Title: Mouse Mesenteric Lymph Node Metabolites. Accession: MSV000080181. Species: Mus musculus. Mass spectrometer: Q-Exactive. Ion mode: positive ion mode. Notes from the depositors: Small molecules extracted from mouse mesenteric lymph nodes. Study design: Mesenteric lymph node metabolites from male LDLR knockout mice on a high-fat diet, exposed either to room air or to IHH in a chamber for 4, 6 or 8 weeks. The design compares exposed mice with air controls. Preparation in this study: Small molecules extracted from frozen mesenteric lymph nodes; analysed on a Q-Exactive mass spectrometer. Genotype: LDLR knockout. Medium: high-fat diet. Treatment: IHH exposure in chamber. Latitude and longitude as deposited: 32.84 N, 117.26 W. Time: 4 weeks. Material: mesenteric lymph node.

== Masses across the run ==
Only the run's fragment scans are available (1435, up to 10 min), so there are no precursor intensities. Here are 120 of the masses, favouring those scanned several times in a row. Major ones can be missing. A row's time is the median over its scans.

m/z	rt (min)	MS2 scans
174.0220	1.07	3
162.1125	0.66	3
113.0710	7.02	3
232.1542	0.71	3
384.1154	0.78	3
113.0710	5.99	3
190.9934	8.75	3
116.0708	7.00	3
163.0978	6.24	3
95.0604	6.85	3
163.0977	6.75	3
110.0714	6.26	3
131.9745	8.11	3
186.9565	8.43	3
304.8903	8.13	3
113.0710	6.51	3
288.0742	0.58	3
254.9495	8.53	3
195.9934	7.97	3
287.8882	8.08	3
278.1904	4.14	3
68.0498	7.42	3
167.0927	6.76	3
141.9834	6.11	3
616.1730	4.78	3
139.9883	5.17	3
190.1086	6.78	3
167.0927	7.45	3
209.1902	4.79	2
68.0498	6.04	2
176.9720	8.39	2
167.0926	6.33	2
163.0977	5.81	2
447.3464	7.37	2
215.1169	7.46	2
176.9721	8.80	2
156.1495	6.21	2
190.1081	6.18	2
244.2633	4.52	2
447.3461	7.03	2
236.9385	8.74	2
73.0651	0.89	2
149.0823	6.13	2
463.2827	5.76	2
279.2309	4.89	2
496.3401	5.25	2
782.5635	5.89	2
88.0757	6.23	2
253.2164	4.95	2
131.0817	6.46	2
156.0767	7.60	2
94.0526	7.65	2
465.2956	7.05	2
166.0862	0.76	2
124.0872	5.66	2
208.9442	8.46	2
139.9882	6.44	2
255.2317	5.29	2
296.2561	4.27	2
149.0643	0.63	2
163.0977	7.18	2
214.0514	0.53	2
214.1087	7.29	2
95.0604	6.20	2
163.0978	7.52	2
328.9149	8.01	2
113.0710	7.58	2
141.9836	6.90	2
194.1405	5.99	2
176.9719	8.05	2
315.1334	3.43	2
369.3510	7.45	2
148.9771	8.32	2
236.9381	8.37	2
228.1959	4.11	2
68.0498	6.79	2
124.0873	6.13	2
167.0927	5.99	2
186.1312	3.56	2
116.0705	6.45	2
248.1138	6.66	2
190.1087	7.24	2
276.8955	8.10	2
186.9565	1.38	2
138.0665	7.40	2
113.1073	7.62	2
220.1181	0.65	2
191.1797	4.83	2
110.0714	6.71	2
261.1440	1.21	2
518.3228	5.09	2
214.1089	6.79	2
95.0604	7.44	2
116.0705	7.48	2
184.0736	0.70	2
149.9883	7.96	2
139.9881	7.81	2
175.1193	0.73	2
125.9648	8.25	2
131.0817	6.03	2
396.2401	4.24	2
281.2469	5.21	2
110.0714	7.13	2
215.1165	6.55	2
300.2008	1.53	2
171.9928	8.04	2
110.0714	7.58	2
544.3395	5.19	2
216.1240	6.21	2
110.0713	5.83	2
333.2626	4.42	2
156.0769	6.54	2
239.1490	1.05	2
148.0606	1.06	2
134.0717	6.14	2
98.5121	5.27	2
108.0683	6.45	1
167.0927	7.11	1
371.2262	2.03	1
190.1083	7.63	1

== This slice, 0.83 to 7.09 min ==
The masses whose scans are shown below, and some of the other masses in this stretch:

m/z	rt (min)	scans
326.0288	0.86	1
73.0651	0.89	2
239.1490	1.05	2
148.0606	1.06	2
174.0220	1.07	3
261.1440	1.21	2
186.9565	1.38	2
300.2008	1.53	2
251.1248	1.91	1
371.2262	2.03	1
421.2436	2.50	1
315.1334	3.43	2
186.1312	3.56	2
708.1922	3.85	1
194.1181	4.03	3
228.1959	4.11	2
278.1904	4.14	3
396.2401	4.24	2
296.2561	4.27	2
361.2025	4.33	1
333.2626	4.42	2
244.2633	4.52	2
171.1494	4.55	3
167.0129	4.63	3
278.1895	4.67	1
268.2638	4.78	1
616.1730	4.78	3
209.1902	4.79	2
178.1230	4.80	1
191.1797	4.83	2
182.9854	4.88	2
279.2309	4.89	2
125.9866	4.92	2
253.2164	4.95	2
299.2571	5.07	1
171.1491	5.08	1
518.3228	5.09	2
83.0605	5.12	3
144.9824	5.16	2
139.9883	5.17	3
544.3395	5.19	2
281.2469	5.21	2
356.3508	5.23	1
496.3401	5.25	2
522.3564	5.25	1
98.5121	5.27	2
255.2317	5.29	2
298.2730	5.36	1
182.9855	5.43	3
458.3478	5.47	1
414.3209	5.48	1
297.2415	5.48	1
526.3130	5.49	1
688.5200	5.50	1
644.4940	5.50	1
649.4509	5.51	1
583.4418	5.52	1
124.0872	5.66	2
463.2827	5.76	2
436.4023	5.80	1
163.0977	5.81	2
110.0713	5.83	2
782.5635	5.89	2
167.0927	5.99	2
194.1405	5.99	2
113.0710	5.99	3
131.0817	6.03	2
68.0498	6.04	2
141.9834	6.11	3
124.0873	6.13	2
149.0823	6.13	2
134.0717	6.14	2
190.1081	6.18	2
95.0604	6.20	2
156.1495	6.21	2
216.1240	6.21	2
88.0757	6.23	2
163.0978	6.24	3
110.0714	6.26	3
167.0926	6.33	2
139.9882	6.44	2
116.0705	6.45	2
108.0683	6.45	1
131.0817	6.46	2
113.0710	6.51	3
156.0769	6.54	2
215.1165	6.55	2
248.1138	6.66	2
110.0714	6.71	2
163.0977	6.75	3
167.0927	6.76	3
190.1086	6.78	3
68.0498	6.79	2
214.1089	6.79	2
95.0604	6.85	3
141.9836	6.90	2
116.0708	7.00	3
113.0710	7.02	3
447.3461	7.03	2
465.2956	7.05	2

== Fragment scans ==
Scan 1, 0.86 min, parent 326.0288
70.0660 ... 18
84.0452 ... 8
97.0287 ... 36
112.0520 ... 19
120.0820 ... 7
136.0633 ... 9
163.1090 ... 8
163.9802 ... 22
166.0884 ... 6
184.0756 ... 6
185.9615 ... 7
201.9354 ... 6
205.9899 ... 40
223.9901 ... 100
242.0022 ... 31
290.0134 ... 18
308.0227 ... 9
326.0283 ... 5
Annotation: Reads as metal adduct ion.

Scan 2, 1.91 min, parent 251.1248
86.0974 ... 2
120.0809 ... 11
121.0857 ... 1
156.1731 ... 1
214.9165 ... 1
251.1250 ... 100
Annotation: Tentative formulas, best first: C9H19N2O6+, score 0.09. Low-mass fragments fit 86.0974 C5H12N+. Commonly read as 86.0974 (leucine or isoleucine immonium), though other structures fit.

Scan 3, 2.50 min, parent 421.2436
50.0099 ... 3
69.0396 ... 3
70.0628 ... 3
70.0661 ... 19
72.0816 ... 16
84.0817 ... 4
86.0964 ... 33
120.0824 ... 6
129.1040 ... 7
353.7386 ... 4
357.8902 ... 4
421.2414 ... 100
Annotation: Low-mass fragments fit 86.0964 C5H12N+, 84.0817 C5H10N+, 72.0816 C4H10N+, 70.0661 C4H8N+. Commonly read as 86.0964 (leucine or isoleucine immonium), 70.0661 (proline immonium), though other structures fit.

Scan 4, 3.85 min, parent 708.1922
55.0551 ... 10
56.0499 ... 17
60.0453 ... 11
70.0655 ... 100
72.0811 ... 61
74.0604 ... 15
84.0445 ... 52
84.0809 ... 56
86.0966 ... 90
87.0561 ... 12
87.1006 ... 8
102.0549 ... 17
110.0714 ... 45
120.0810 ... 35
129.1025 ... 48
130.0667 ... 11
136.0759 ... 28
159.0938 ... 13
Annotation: Low-mass fragments fit 120.0810 C8H10N+, 102.0549 C4H8NO2+, 87.0561 C3H7N2O+, 86.0966 C5H12N+, 84.0809 C5H10N+, 84.0445 C4H6NO+, 74.0604 C3H8NO+, 72.0811 C4H10N+, 70.0655 C4H8N+, 60.0453 C2H6NO+, 56.0499 C3H6N+, 55.0551 C4H7+. Commonly read as 120.0810 (phenylalanine immonium), 84.0809 (lysine or pipecolate immonium), 84.0445 (glutamate or glutamine fragment), though other structures fit.

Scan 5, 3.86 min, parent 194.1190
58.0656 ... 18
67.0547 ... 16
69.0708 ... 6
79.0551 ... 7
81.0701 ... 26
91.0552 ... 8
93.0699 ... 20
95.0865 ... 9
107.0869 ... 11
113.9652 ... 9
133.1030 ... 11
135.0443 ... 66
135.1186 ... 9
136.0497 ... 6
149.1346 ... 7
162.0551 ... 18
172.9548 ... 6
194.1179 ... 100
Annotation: Best ion formula, uncertain: C11H16NO2+. A better scan would help confirm this.
Annotated peaks:
194.1179 C11H16NO2+ (precursor)
135.0443 C8H7O2+ loss of C3H9N
95.0865 C7H11+ loss of C4H5NO2
93.0699 C7H9+
91.0552 C7H7+
81.0701 C6H9+
79.0551 C6H7+
69.0708 C5H9+
67.0547 C5H7+
58.0656 C3H8N+

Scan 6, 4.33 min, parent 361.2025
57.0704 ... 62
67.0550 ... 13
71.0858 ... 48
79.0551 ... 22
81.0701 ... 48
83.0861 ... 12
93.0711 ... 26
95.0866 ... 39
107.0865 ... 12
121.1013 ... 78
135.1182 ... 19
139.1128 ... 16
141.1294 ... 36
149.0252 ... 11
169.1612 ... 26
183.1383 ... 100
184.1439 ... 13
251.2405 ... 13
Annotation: Best ion formula, uncertain: C21H29O5+.
Annotated peaks:
183.1383 C11H19O2+
139.1128 C9H15O+
121.1013 C9H13+
107.0865 C8H11+
95.0866 C7H11+
93.0711 C7H9+
83.0861 C6H11+
81.0701 C6H9+
79.0551 C6H7+
71.0858 C5H11+
67.0550 C5H7+
57.0704 C4H9+

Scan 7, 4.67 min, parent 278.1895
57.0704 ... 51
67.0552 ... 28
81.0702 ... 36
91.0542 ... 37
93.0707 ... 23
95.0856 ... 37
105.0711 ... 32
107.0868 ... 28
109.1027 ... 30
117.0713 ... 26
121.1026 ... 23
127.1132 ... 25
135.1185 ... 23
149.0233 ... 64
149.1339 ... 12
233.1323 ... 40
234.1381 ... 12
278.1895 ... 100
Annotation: The ion is C20H24N+.
Annotated peaks:
278.1895 C20H24N+ (precursor)
233.1323 C18H17+ loss of C2H7N
107.0868 C8H11+
105.0711 C8H9+
95.0856 C7H11+
93.0707 C7H9+
91.0542 C7H7+
81.0702 C6H9+
67.0552 C5H7+
57.0704 C4H9+

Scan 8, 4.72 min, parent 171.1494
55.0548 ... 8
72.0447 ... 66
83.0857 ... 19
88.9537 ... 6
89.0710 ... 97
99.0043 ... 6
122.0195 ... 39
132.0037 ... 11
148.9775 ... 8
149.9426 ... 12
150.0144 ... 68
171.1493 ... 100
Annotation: Tentatively 3-Cyclohexyl-1,1-dimethylurea, CN(C)C(=O)NC1CCCCC1 (C9H18N2O, [M+H]+).
Annotated peaks:
171.1493 C9H19N2O+ (precursor)
89.0710 C3H9N2O+ loss of C6H10
83.0857 C6H11+ loss of C3H8N2O
72.0447 C3H6NO+ loss of C6H13N
55.0548 C4H7+
Chance of each structure for C9H18N2O [M+H]+:
3-Cyclohexyl-1,1-dimethylurea, CN(C)C(=O)NC1CCCCC1 0.62
something else 0.38

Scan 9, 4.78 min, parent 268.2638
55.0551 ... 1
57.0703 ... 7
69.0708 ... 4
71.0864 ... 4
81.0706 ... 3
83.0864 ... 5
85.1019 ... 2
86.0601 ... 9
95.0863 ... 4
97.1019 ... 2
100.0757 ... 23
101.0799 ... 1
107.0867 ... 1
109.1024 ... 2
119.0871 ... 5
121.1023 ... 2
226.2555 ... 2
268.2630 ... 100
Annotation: The ion is C17H34NO+.
Annotated peaks:
268.2630 C17H34NO+ (precursor)
121.1023 C9H13+
109.1024 C8H13+
107.0867 C8H11+
100.0757 C5H10NO+
97.1019 C7H13+
95.0863 C7H11+
86.0601 C4H8NO+
85.1019 C6H13+
83.0864 C6H11+
81.0706 C6H9+
71.0864 C5H11+
69.0708 C5H9+
57.0703 C4H9+
55.0551 C4H7+

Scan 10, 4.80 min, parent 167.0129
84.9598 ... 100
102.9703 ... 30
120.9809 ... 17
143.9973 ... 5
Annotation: Reads as inorganic or metal-containing ion.

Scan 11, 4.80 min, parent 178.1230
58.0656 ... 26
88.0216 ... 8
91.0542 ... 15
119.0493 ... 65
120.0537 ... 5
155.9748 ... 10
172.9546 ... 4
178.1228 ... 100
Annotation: Best ion formula, uncertain: C11H16NO+. The call may need more than this one scan.
Annotated peaks:
178.1228 C11H16NO+ (precursor)
119.0493 C8H7O+ loss of C3H9N
91.0542 C7H7+ loss of C4H9NO
58.0656 C3H8N+
Chance of each structure for C11H16NO [M]+:
trimethyl(phenacyl)azanium, C[N+](C)(C)CC(=O)c1ccccc1 0.14
(3-formylphenyl)methyl-trimethylazanium, C[N+](C)(C)Cc1cccc(C=O)c1 0.12
(2-formylphenyl)methyl-trimethylazanium, C[N+](C)(C)Cc1ccccc1C=O 0.10
something else 0.64

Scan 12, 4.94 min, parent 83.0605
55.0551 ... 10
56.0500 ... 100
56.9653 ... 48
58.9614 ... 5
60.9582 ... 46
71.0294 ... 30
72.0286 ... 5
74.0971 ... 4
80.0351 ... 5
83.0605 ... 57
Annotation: Tentatively Fomepizole, Cc1cn[nH]c1 (C4H6N2, [M+H]+).

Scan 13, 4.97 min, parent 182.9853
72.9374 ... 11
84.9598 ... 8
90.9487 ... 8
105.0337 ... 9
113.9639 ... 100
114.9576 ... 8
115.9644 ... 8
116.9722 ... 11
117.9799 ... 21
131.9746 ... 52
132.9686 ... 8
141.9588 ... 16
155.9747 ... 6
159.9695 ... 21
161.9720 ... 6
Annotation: Reads as inorganic or metal-containing ion.

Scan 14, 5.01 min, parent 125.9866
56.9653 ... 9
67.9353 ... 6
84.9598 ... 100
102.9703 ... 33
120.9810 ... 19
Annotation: Probably not a sample metabolite as such: calcium adduct ion, CaC3H4NO2+.

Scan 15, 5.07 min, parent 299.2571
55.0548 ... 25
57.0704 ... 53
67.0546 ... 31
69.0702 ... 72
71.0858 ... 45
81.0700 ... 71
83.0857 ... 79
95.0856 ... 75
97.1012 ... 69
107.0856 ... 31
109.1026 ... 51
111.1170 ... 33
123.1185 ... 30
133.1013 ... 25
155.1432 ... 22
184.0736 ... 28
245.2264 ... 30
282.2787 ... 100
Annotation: Losses from the precursor: 3 H2O to 245.2264. Low-mass fragments fit 111.1170 C8H15+, 97.1012 C7H13+, 95.0856 C7H11+, 83.0857 C6H11+, 81.0700 C6H9+, 71.0858 C5H11+, 69.0702 C5H9+, 67.0546 C5H7+, 57.0704 C4H9+, 55.0548 C4H7+.

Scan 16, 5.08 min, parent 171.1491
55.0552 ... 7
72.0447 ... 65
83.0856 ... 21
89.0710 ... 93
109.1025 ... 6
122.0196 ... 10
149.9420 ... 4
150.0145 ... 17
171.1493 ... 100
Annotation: Tentatively 3-Cyclohexyl-1,1-dimethylurea, CN(C)C(=O)NC1CCCCC1 (C9H18N2O, [M+H]+).
Annotated peaks:
171.1493 C9H19N2O+ (precursor)
109.1025 C8H13+ loss of CH6N2O
89.0710 C3H9N2O+ loss of C6H10
83.0856 C6H11+ loss of C3H8N2O
72.0447 C3H6NO+ loss of C6H13N
55.0552 C4H7+
Chance of each structure for C9H18N2O [M+H]+:
3-Cyclohexyl-1,1-dimethylurea, CN(C)C(=O)NC1CCCCC1 0.63
something else 0.37

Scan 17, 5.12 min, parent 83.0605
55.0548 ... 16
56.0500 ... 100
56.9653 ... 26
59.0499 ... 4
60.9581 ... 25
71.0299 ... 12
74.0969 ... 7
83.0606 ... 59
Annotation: Tentatively Fomepizole, Cc1cn[nH]c1 (C4H6N2, [M+H]+).
Annotated peaks:
83.0606 C4H7N2+ (precursor)
56.0500 C3H6N+ loss of HCN
Chance of each structure for C4H6N2 [M+H]+:
Fomepizole, Cc1cn[nH]c1 0.51
4-methylimidazole, Cc1cnc[nH]1 0.07
something else 0.42

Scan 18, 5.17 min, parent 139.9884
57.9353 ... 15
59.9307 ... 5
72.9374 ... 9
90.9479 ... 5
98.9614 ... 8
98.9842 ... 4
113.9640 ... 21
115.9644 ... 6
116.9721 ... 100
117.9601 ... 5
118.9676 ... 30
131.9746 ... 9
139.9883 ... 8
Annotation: Reads as inorganic or metal-containing ion.

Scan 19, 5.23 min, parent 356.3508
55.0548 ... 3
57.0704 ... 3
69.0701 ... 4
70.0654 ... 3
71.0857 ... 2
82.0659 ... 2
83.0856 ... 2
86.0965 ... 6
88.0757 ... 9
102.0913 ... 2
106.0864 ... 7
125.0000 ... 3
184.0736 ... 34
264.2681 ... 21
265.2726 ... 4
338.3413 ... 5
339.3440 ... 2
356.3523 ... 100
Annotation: Losses from the precursor: H2O to 338.3413. Low-mass fragments fit 106.0864 C4H12NO2+, 88.0757 C4H10NO+, 86.0965 C5H12N+, 83.0856 C6H11+, 82.0659 C5H8N+, 71.0857 C5H11+, 70.0654 C4H8N+, 69.0701 C5H9+, 57.0704 C4H9+, 55.0548 C4H7+.

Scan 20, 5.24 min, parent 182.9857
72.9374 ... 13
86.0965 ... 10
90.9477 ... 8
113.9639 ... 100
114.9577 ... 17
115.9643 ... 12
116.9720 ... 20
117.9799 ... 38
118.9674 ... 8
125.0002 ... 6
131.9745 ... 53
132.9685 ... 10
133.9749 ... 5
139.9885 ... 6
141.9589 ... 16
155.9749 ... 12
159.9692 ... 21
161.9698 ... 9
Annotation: Reads as inorganic or metal-containing ion.

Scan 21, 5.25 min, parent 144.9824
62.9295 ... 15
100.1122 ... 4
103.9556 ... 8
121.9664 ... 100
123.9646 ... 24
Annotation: Reads as inorganic or metal-containing ion.

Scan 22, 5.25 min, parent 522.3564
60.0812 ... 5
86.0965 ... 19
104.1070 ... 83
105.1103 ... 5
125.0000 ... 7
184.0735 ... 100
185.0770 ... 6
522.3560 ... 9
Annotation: [M+H]+ of LPC 18:1, C26H52NO7P (rule-based lipid annotation).
Annotated peaks:
522.3560 C26H53NO7P+ (precursor)
184.0735 C5H15NO4P+
125.0000 C2H6O4P+
104.1070 C5H14NO+
86.0965 C5H12N+
60.0812 C3H10N+

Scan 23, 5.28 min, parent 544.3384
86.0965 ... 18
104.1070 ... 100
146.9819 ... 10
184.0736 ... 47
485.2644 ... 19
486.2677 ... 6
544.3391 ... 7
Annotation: Appears at about the same time as scan 22, and the two masses fit one molecule, C26H52NO7P, as [M+H]+ there and [M+Na]+ here. The ion is then C26H52NNaO7P+.
Annotated peaks:
544.3391 C26H52NNaO7P+ (precursor)
485.2644 C23H43NaO7P+ loss of C3H9N
146.9819 C2H5NaO4P+
104.1070 C5H14NO+
86.0965 C5H12N+

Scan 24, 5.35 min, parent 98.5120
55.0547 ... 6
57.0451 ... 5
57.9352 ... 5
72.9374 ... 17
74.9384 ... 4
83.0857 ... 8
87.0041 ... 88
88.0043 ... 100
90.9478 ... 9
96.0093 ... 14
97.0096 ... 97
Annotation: Unassigned.

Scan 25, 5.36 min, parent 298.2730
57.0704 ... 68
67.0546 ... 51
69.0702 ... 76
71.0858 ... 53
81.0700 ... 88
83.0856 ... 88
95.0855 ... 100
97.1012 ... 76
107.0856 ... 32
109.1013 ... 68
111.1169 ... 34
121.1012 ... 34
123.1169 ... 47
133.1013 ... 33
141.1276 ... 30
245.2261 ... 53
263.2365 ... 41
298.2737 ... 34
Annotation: Best ion formula, uncertain: C18H36NO2+.
Annotated peaks:
298.2737 C18H36NO2+ (precursor)
263.2365 C18H31O+ loss of H2O + NH3
245.2261 C18H29+ loss of 2 H2O + NH3
141.1276 C9H17O+
133.1013 C10H13+
123.1169 C9H15+
121.1012 C9H13+
111.1169 C8H15+
109.1013 C8H13+
107.0856 C8H11+
97.1012 C7H13+
95.0855 C7H11+
83.0856 C6H11+
81.0700 C6H9+
71.0858 C5H11+
69.0702 C5H9+
67.0546 C5H7+
57.0704 C4H9+

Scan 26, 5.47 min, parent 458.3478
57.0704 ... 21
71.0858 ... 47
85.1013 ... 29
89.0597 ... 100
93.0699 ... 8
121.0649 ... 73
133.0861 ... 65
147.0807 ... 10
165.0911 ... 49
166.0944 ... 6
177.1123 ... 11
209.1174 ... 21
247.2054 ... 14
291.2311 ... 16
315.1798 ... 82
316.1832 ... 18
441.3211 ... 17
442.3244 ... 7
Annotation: Likely formula C25H44O6 ([M+NH4]+, ion C25H48NO6+).
Annotated peaks:
441.3211 C25H45O6+ loss of NH3
315.1798 C16H27O6+
247.2054 C17H27O+
209.1174 C12H17O3+
165.0911 C10H13O2+
147.0807 C10H11O+
121.0649 C8H9O+
93.0699 C7H9+
85.1013 C6H13+
71.0858 C5H11+
57.0704 C4H9+
Chance of each structure for C25H44O6 [M+NH4]+:
CCCCCCC(C)(C)c1ccc(OCCOCCOCCOCCOCCO)cc1 0.28
CCCCCCCCCc1ccc(OCCOCCOCCOCCOCCO)cc1 0.14
something else 0.58

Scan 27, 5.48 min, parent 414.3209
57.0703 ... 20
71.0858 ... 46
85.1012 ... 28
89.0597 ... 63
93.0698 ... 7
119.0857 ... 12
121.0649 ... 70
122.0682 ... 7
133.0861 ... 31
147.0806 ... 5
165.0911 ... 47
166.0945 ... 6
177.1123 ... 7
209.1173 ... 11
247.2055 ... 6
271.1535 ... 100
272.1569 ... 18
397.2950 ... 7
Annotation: [M+NH4]+ of C23H40O5; a weak lead is nonoxynol 4, CCCCCCCCCc1ccc(OCCOCCOCCOCCO)cc1 or something close to it.
Annotated peaks:
397.2950 C23H41O5+ loss of NH3
271.1535 C14H23O5+
209.1173 C12H17O3+
165.0911 C10H13O2+
147.0806 C10H11O+
121.0649 C8H9O+
119.0857 C9H11+
93.0698 C7H9+
85.1012 C6H13+
71.0858 C5H11+
57.0703 C4H9+

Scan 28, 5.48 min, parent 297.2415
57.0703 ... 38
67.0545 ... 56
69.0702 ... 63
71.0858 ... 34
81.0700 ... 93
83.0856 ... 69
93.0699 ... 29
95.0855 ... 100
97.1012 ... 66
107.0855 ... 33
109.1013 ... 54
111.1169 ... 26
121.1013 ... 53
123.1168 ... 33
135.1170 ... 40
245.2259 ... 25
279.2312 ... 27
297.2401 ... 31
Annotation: The ion is C18H33O3+. A better scan would help confirm this.
Annotated peaks:
297.2401 C18H33O3+ (precursor)
279.2312 C18H31O2+ loss of H2O
135.1170 C10H15+
123.1168 C9H15+
121.1013 C9H13+
111.1169 C8H15+
109.1013 C8H13+
107.0855 C8H11+
97.1012 C7H13+
95.0855 C7H11+
93.0699 C7H9+
83.0856 C6H11+
81.0700 C6H9+
71.0858 C5H11+
69.0702 C5H9+
67.0545 C5H7+
57.0703 C4H9+

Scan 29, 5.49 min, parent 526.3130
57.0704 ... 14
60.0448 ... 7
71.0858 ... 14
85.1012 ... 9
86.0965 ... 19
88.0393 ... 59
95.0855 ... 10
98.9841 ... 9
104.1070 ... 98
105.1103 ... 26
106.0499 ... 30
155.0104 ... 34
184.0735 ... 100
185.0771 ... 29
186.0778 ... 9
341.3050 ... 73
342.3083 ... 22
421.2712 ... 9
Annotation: Tentatively the lipid LPS 18:0 (C24H48NO9P, [M+H]+).
Annotated peaks:
421.2712 C21H42O6P+
341.3050 C21H41O3+
184.0735 C5H15NO4P+
155.0104 C3H8O5P+
106.0499 C3H8NO3+
104.1070 C5H14NO+
98.9841 H4O4P+
95.0855 C7H11+
88.0393 C3H6NO2+
86.0965 C5H12N+
85.1012 C6H13+
71.0858 C5H11+
60.0448 C2H6NO+
57.0704 C4H9+

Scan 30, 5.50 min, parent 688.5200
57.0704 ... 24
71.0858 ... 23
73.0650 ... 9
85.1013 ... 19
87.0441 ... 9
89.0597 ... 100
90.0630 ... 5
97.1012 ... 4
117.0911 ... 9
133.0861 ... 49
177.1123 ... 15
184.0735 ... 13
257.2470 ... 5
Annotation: [M+NH4]+ of C34H70O12; a weak lead is CCCCCCCCCCCCOCCOCCOCCOCCOCCOCCOCCOCCOCCOCCOCCO or something close to it.
Annotated peaks:
257.2470 C16H33O2+
177.1123 C8H17O4+
133.0861 C6H13O3+
117.0911 C6H13O2+
97.1012 C7H13+
89.0597 C4H9O2+
87.0441 C4H7O2+
85.1013 C6H13+
73.0650 C4H9O+
71.0858 C5H11+
57.0704 C4H9+

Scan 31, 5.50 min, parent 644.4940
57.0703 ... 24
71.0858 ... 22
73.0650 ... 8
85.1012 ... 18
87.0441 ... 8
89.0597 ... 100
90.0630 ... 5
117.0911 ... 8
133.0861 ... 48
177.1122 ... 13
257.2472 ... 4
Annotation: [M+NH4]+ of C32H66O11; a weak lead is CCCCCCCCCCCCOCCOCCOCCOCCOCCOCCOCCOCCOCCOCCO or something close to it. Likely class: Organooxygen compounds.
Annotated peaks:
257.2472 C16H33O2+
177.1122 C8H17O4+
133.0861 C6H13O3+
117.0911 C6H13O2+
89.0597 C4H9O2+
87.0441 C4H7O2+
85.1012 C6H13+
73.0650 C4H9O+
71.0858 C5H11+
57.0703 C4H9+

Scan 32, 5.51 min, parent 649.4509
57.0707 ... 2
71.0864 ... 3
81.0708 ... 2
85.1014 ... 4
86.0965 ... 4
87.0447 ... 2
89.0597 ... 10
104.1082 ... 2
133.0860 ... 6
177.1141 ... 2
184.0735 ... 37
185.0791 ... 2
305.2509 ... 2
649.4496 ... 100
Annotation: Comes out with scan 31, and together they fit one molecule, C32H66O11, as [M+NH4]+ there and [M+Na]+ here. From this scan alone: Low-mass fragments fit 104.1082 C5H14NO+, 89.0597 C4H9O2+, 86.0965 C5H12N+, 85.1014 C6H13+, 81.0708 C6H9+, 71.0864 C5H11+, 57.0707 C4H9+. Commonly read as 89.0597 (polyethylene glycol unit), though other structures fit.

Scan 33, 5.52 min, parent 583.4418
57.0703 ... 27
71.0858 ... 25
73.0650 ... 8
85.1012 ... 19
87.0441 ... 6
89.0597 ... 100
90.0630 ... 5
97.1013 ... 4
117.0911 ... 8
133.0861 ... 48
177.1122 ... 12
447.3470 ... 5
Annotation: [M+H]+ of C30H62O10; probably Polidocanol, CCCCCCCCCCCCOCCOCCOCCOCCOCCOCCOCCOCCOCCO or a near isomer.
Annotated peaks:
177.1122 C8H17O4+
133.0861 C6H13O3+
117.0911 C6H13O2+
97.1013 C7H13+
89.0597 C4H9O2+
87.0441 C4H7O2+
85.1012 C6H13+
73.0650 C4H9O+
71.0858 C5H11+
57.0703 C4H9+

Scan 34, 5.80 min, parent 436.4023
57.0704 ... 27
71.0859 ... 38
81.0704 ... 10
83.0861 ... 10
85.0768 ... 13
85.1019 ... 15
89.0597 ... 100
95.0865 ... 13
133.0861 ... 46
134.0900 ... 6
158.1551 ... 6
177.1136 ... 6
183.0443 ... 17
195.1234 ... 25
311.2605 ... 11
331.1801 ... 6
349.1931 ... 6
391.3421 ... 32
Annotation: [M+NH4]+ of C24H50O5; a weak lead is 2-[2-[2-(2-hexadecoxyethoxy)ethoxy]ethoxy]ethanol, CCCCCCCCCCCCCCCCOCCOCCOCCOCCO or something close to it. Likely class: Organooxygen compounds.
Annotated peaks:
391.3421 C22H47O5+ loss of C2H7N
195.1234 C8H19O5+
158.1551 C9H20NO+
95.0865 C7H11+
85.1019 C6H13+
83.0861 C6H11+
81.0704 C6H9+
71.0859 C5H11+
57.0704 C4H9+

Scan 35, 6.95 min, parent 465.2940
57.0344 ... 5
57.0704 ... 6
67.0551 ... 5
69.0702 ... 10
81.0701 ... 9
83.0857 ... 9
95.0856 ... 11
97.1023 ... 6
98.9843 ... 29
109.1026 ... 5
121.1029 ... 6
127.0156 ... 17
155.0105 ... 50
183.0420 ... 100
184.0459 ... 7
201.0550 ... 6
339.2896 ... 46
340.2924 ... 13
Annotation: [M+H]+ of C23H45O7P; a weak lead is CCCCCCCCC=CCCCCCCCC(=O)OCC(O)COP(=O)(O)OCC or something close to it.
Annotated peaks:
339.2896 C21H39O3+
183.0420 C5H12O5P+
155.0105 C3H8O5P+
127.0156 C2H8O4P+
98.9843 H4O4P+
97.1023 C7H13+
95.0856 C7H11+
83.0857 C6H11+
81.0701 C6H9+
69.0702 C5H9+
67.0551 C5H7+
57.0704 C4H9+
57.0344 C3H5O+
Chance of each structure for C23H45O7P [M+H]+:
CCCCCCCCC=CCCCCCCCC(=O)OCC(O)COP(=O)(O)OCC 0.43
CCCCCCCCC=CCCCCCCCC(=O)OCC(O)COP(=O)(OC)OC 0.09
something else 0.48

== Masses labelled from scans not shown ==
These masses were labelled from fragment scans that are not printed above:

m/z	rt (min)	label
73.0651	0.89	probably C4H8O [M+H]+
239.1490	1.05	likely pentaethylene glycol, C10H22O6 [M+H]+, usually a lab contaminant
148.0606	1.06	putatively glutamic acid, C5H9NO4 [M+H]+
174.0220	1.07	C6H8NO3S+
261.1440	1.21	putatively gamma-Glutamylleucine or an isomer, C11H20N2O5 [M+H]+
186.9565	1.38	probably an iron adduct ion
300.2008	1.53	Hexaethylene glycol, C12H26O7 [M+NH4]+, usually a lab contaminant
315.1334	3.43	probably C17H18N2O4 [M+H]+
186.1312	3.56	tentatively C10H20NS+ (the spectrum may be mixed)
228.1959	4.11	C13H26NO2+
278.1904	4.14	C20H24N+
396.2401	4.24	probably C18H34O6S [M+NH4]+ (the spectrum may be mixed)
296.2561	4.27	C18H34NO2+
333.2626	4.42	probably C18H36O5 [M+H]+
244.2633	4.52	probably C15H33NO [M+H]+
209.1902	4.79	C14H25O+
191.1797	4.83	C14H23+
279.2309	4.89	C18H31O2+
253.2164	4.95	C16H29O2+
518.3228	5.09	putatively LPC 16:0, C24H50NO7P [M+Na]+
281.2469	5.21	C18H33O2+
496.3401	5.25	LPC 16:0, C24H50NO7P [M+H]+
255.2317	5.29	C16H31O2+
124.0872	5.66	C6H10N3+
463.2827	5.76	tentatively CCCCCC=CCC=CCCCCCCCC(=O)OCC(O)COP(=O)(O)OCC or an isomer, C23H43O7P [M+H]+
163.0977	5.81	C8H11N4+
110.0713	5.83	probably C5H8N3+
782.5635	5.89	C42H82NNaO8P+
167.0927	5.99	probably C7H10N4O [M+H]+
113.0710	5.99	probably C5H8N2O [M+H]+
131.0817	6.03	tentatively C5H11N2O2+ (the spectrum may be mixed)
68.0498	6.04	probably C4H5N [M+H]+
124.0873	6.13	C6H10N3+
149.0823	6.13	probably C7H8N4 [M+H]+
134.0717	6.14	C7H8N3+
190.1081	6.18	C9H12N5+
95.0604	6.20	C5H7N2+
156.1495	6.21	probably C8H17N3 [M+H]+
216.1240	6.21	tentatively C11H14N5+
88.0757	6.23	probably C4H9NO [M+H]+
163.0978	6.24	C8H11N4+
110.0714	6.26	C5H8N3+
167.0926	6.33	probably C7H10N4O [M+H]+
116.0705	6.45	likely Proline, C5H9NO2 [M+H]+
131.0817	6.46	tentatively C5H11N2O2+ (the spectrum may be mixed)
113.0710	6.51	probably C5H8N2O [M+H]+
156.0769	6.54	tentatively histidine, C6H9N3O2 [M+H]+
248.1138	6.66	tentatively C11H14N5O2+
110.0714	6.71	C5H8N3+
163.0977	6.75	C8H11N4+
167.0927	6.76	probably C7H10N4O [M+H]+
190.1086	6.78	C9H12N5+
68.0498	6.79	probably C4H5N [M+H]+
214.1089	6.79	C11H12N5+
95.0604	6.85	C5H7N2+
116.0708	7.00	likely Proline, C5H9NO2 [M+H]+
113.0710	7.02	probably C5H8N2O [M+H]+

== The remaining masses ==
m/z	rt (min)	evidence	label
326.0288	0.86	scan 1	probably a metal adduct ion
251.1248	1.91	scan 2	not assigned
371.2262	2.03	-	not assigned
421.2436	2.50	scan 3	not assigned
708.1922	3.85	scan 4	not assigned
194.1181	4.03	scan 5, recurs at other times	tentatively C11H16NO2+ (perhaps background, or a peak's tail)
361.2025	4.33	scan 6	tentatively C21H29O5+
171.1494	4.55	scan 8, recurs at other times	tentatively 3-Cyclohexyl-1,1-dimethylurea, C9H18N2O [M+H]+ (perhaps background, or a peak's tail)
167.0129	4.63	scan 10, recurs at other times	probably an inorganic or metal-containing ion (perhaps background, or a peak's tail)
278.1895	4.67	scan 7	C20H24N+
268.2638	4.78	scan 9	C17H34NO+
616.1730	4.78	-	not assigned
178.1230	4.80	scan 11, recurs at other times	tentatively C11H16NO+ (perhaps background, or a peak's tail)
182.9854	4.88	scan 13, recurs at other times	probably an inorganic or metal-containing ion (perhaps background, or a peak's tail)
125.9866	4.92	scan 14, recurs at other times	probably a calcium adduct ion (perhaps background, or a peak's tail)
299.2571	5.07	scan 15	not assigned
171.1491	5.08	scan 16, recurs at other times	tentatively 3-Cyclohexyl-1,1-dimethylurea, C9H18N2O [M+H]+ (perhaps background, or a peak's tail)
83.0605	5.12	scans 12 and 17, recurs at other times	tentatively Fomepizole, C4H6N2 [M+H]+ (perhaps background, or a peak's tail)
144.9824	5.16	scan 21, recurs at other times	probably an inorganic or metal-containing ion (perhaps background, or a peak's tail)
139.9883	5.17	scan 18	probably an inorganic or metal-containing ion
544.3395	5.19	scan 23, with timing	probably [M+Na]+ of the molecule that gives 522.3564 (LPC 18:1)
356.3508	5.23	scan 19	not assigned
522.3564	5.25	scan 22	LPC 18:1, C26H52NO7P [M+H]+
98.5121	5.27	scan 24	not assigned
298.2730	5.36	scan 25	tentatively C18H36NO2+
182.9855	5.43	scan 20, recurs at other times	probably an inorganic or metal-containing ion (perhaps background, or a peak's tail)
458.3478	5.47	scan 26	probably C25H44O6 [M+NH4]+
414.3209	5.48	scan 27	tentatively nonoxynol 4 or an isomer, C23H40O5 [M+NH4]+, usually a lab contaminant
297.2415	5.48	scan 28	probably C18H33O3+
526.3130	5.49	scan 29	tentatively LPS 18:0, C24H48NO9P [M+H]+
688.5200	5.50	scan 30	tentatively CCCCCCCCCCCCOCCOCCOCCOCCOCCOCCOCCOCCOCCOCCOCCO or an isomer, C34H70O12 [M+NH4]+, usually a lab contaminant
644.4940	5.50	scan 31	tentatively CCCCCCCCCCCCOCCOCCOCCOCCOCCOCCOCCOCCOCCOCCO or an isomer, C32H66O11 [M+NH4]+, usually a lab contaminant
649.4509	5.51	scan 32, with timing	probably [M+Na]+ of the molecule that gives 644.4940 (tentatively CCCCCCCCCCCCOCCOCCOCCOCCOCCOCCOCCOCCOCCOCCO or an isomer), usually a lab contaminant
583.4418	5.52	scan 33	likely Polidocanol or an isomer, C30H62O10 [M+H]+, usually a lab contaminant
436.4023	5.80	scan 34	tentatively 2-[2-[2-(2-hexadecoxyethoxy)ethoxy]ethoxy]ethanol or an isomer, C24H50O5 [M+NH4]+, usually a lab contaminant
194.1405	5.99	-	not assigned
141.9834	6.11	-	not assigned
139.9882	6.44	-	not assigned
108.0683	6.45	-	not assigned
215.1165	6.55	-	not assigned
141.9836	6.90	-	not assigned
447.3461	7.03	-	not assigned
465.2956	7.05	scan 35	tentatively CCCCCCCCC=CCCCCCCCC(=O)OCC(O)COP(=O)(O)OCC or an isomer, C23H45O7P [M+H]+

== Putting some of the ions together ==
- At 5.25 min, 2 masses probably come from one molecule, LPC 18:1 (C26H52NO7P): 522.3564 [M+H]+ and 544.3395 [M+Na]+.
- At 5.50 min, 2 masses probably come from one molecule, tentatively CCCCCCCCCCCCOCCOCCOCCOCCOCCOCCOCCOCCOCCOCCO or an isomer (C32H66O11), usually a lab contaminant: 644.4940 [M+NH4]+ and 649.4509 [M+Na]+.